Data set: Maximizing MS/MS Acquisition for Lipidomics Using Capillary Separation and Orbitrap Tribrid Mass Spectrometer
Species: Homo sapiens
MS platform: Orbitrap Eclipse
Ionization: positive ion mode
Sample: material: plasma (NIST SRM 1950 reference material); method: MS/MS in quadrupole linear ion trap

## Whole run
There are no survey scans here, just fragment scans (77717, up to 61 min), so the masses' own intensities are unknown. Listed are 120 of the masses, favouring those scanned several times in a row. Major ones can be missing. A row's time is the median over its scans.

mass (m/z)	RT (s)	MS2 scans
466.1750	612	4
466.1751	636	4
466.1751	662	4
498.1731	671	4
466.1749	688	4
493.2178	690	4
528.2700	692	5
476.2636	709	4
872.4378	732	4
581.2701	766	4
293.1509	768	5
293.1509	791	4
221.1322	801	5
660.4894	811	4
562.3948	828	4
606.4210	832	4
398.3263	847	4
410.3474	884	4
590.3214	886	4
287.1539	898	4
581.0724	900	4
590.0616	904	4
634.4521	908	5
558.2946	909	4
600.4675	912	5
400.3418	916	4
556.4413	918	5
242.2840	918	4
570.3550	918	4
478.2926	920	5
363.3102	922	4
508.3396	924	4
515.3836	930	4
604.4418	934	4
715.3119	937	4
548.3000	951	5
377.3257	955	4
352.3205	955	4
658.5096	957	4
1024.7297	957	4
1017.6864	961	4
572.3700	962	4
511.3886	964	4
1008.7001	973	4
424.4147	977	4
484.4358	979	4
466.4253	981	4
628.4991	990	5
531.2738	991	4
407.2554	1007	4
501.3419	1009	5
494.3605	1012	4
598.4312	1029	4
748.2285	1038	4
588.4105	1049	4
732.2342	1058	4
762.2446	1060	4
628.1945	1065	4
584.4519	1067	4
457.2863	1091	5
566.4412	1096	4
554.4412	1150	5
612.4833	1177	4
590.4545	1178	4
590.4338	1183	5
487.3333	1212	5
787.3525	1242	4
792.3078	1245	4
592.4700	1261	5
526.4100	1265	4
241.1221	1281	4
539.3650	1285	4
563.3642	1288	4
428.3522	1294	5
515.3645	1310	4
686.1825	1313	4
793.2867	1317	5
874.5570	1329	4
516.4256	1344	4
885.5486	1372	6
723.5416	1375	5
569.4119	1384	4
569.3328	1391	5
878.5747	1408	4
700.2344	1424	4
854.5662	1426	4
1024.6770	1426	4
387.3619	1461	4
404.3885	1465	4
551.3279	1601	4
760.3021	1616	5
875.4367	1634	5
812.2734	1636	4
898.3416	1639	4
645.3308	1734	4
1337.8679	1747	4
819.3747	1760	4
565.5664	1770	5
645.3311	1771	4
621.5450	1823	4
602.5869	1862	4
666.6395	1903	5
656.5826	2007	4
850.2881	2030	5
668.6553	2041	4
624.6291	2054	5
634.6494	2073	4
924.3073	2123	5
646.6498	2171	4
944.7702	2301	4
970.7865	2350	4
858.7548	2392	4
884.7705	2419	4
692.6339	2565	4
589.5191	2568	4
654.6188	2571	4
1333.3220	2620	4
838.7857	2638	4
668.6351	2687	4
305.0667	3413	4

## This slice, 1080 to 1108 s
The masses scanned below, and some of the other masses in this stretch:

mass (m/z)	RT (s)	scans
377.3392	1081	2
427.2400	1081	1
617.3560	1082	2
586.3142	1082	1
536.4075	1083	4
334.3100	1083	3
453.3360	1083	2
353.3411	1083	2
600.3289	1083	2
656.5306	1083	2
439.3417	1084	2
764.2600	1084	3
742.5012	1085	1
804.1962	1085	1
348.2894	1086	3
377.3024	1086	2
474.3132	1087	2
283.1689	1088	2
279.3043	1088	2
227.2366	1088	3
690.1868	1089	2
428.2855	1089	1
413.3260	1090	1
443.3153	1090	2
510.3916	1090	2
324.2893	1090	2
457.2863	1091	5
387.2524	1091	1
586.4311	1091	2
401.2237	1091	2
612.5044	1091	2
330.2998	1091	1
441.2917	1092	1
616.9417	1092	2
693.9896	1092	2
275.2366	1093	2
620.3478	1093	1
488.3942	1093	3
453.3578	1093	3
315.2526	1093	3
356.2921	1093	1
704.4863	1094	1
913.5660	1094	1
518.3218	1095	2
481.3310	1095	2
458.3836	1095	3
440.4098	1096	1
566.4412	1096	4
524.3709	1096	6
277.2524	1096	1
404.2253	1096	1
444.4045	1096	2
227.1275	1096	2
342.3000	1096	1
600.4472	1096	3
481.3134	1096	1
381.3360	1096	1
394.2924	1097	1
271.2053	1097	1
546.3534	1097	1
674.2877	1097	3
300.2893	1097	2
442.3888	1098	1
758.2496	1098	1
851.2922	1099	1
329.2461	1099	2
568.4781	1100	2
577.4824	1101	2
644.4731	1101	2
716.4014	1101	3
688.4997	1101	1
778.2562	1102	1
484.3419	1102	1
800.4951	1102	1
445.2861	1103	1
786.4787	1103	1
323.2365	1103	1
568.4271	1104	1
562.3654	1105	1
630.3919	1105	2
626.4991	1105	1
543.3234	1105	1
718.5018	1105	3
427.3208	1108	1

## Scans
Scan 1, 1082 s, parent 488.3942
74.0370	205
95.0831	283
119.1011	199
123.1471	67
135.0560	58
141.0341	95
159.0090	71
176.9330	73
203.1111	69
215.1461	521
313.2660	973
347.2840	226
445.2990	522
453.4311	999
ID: Ion formula C27H54NO6+; adduct and structure open. A better scan would help confirm this. Much of the strong signal is not assigned to this ion.

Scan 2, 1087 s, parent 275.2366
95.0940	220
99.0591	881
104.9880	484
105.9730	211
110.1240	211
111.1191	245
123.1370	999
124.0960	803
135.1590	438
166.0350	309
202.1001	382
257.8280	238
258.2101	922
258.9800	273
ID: Neutral losses: NH3 to 258.2101.

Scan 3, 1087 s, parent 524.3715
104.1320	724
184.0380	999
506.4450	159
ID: Ion formula C26H55NO7P+; adduct and structure open.

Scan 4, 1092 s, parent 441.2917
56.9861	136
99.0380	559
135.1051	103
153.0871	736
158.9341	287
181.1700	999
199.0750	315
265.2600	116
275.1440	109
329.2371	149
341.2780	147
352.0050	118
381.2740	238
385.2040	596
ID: Neutral losses: C6H8O6 to 265.2600.

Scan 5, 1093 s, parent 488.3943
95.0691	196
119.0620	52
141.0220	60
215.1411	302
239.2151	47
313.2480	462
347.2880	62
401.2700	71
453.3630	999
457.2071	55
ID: Ion formula C27H54NO6+; adduct and structure open. A better scan would help confirm this.

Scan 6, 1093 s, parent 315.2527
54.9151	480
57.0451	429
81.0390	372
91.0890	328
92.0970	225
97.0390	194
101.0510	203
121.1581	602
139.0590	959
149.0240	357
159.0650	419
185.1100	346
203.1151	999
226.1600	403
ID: Ion formula C18H35O4+; adduct and structure open. A better scan would help confirm this. Much of the strong signal is not assigned to this ion.

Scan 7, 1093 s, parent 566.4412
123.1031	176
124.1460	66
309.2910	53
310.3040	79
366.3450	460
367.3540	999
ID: Tentative composition C33H60NO6+. A better scan would help confirm this.

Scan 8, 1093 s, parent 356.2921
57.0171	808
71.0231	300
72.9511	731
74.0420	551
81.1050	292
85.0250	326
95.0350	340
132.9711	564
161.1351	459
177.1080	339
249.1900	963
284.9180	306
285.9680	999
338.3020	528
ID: No confident match or formula.

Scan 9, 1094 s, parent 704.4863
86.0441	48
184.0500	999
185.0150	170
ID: Tentative composition C37H71NO9P+. A better scan would help confirm this.

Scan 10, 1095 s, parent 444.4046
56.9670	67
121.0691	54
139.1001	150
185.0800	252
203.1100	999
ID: Ion formula C26H54NO4+; adduct and structure open. A better scan would help confirm this. Much of the strong signal is not assigned to this ion.

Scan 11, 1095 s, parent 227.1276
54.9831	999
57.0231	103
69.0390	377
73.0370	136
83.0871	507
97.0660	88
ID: Ion formula C12H19O4+; adduct and structure open. A better scan would help confirm this. Much of the strong signal is not assigned to this ion.

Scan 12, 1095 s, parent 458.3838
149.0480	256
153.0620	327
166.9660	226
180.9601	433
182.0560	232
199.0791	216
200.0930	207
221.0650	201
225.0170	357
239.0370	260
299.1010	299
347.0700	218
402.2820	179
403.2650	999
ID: Ion formula C26H52NO5+; adduct and structure open. A better scan would help confirm this. Much of the strong signal is not assigned to this ion.

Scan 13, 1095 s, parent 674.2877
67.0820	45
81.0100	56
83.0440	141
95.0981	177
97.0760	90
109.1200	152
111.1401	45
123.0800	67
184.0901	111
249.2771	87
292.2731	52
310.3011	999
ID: No confident match or formula.

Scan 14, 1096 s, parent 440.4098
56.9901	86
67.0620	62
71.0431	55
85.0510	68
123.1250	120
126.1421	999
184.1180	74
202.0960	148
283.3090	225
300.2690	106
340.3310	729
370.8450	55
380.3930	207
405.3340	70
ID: Tentative composition C27H54NO3+.

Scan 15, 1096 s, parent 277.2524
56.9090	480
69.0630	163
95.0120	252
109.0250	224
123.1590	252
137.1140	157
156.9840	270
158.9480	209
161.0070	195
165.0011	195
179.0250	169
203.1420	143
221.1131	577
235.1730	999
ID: Ion formula C19H33O+; adduct and structure open. A better scan would help confirm this. Much of the strong signal is not assigned to this ion.

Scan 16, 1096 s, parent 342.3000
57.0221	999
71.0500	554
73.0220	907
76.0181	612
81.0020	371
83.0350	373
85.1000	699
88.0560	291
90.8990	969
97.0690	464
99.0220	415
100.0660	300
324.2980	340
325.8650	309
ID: Tentative composition C20H40NO3+. Much of the strong signal is not assigned to this ion.

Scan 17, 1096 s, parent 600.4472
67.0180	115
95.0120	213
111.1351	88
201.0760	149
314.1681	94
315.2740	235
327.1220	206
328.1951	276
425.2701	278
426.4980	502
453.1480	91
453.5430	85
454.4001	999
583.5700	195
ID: No confident match or formula.

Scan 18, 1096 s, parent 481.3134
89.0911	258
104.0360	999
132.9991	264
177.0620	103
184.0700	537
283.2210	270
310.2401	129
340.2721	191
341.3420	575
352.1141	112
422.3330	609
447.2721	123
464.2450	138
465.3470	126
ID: Unassigned.

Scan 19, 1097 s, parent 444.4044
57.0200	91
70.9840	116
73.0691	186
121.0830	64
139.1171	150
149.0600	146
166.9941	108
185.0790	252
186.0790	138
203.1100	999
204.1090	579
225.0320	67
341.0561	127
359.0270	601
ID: Tentative composition C26H54NO4+. Much of the strong signal is not assigned to this ion.

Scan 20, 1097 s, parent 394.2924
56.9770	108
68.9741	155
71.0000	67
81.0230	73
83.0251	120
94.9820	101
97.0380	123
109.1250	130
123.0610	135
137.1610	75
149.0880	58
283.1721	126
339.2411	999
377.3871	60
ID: Tentative composition C21H41NNaO4+. This ion alone may not settle the call.

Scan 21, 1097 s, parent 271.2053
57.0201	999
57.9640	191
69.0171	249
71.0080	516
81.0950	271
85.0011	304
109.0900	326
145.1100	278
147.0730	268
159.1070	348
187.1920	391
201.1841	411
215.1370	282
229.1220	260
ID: Unknown.

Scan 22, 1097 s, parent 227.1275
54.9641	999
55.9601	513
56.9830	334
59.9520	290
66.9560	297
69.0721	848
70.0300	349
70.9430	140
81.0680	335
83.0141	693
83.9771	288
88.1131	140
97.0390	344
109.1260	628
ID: Ion formula C12H19O4+; adduct and structure open. A better scan would help confirm this. Much of the strong signal is not assigned to this ion.

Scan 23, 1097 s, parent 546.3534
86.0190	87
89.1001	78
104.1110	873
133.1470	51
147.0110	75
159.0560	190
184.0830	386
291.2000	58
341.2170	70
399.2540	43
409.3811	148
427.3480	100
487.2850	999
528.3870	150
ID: Tentative composition C26H54NNaO7P+. Much of the strong signal is not assigned to this ion.

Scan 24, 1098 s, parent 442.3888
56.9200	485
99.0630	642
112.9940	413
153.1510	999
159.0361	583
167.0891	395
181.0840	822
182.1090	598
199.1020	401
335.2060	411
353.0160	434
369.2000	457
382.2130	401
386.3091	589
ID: Tentative composition C26H52NO4+. Much of the strong signal is not assigned to this ion.

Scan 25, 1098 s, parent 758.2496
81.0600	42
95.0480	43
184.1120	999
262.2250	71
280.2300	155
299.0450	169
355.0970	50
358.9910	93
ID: No confident match or formula.

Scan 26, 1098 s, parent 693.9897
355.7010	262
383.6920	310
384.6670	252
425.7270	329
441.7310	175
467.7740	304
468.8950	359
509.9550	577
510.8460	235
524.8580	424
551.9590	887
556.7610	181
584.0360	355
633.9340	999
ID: Likely inorganic or metal-containing ion. (p = 0.65)

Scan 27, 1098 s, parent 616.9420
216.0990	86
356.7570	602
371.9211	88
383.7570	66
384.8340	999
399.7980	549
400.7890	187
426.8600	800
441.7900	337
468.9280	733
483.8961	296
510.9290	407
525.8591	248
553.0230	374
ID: Likely inorganic or metal-containing ion. (p = 0.65)

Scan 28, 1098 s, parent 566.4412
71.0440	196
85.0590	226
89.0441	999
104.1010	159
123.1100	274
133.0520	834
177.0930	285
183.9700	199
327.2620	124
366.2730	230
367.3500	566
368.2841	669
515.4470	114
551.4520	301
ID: Tentative composition C33H60NO6+. A better scan would help confirm this. Much of the strong signal is not assigned to this ion.

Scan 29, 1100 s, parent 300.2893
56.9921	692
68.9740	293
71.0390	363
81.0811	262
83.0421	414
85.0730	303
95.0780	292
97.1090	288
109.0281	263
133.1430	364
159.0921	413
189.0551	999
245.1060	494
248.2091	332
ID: Tentative composition C18H38NO2+. Much of the strong signal is not assigned to this ion.

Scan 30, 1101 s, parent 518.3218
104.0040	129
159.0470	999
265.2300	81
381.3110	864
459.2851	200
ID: Tentative composition C24H50NNaO7P+. A better scan would help confirm this.

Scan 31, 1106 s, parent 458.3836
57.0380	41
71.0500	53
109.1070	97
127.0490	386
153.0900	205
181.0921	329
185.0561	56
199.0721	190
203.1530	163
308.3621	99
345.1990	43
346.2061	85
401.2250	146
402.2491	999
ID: Tentative composition C26H52NO5+. A better scan would help confirm this. Much of the strong signal is not assigned to this ion.

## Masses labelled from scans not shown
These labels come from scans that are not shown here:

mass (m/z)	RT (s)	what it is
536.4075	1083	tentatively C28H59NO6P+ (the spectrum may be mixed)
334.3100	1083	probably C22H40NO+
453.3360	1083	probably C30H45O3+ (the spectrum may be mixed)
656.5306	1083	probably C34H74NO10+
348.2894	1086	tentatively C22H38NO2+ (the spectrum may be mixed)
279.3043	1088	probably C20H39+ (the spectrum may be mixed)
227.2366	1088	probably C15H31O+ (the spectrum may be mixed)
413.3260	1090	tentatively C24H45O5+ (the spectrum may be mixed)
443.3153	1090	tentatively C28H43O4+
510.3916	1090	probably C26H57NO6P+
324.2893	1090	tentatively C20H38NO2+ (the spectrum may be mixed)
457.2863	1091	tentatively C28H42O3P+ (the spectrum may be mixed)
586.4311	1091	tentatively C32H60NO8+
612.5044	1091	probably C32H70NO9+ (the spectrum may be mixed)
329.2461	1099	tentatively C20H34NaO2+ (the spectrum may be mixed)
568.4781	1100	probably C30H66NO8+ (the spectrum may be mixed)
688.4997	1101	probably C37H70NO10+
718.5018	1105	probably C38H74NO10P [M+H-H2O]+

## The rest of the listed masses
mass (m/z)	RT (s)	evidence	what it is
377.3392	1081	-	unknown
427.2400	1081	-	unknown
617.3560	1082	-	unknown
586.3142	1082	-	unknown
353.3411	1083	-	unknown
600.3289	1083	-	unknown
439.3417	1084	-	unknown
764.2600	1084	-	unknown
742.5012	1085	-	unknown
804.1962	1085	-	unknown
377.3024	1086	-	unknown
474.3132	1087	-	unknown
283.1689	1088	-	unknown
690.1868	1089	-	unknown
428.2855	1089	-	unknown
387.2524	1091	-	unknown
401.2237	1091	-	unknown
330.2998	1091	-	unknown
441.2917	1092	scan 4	unknown
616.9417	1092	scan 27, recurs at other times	probably an inorganic or metal-containing ion (perhaps background, or a peak's tail)
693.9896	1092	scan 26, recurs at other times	probably an inorganic or metal-containing ion (perhaps background, or a peak's tail)
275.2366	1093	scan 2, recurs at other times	unknown (perhaps background, or a peak's tail)
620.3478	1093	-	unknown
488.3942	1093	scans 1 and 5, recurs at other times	probably C27H54NO6+ (the spectrum may be mixed) (perhaps background, or a peak's tail)
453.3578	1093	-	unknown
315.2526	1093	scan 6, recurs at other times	probably C18H35O4+ (the spectrum may be mixed) (perhaps background, or a peak's tail)
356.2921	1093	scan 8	unknown
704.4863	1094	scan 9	tentatively C37H71NO9P+
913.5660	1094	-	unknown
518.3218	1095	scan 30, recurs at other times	tentatively C24H50NNaO7P+ (perhaps background, or a peak's tail)
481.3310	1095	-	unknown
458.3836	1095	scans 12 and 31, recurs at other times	probably C26H52NO5+ (the spectrum may be mixed) (perhaps background, or a peak's tail)
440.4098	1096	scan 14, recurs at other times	tentatively C27H54NO3+ (perhaps background, or a peak's tail)
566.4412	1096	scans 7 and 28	tentatively C33H60NO6+
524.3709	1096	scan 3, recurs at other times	probably C26H55NO7P+ (perhaps background, or a peak's tail)
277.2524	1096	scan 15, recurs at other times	probably C19H33O+ (the spectrum may be mixed) (perhaps background, or a peak's tail)
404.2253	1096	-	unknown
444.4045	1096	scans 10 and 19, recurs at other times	probably C26H54NO4+ (the spectrum may be mixed) (perhaps background, or a peak's tail)
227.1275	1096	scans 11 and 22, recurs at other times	probably C12H19O4+ (the spectrum may be mixed) (perhaps background, or a peak's tail)
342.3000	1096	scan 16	tentatively C20H40NO3+ (the spectrum may be mixed)
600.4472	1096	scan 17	unknown
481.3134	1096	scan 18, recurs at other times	unknown (perhaps background, or a peak's tail)
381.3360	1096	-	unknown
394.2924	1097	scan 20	tentatively C21H41NNaO4+
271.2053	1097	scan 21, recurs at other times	unknown (perhaps background, or a peak's tail)
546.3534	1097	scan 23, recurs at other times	tentatively C26H54NNaO7P+ (the spectrum may be mixed) (perhaps background, or a peak's tail)
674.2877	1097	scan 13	unknown
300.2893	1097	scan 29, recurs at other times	tentatively C18H38NO2+ (the spectrum may be mixed) (perhaps background, or a peak's tail)
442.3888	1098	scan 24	tentatively C26H52NO4+ (the spectrum may be mixed)
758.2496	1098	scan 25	unknown
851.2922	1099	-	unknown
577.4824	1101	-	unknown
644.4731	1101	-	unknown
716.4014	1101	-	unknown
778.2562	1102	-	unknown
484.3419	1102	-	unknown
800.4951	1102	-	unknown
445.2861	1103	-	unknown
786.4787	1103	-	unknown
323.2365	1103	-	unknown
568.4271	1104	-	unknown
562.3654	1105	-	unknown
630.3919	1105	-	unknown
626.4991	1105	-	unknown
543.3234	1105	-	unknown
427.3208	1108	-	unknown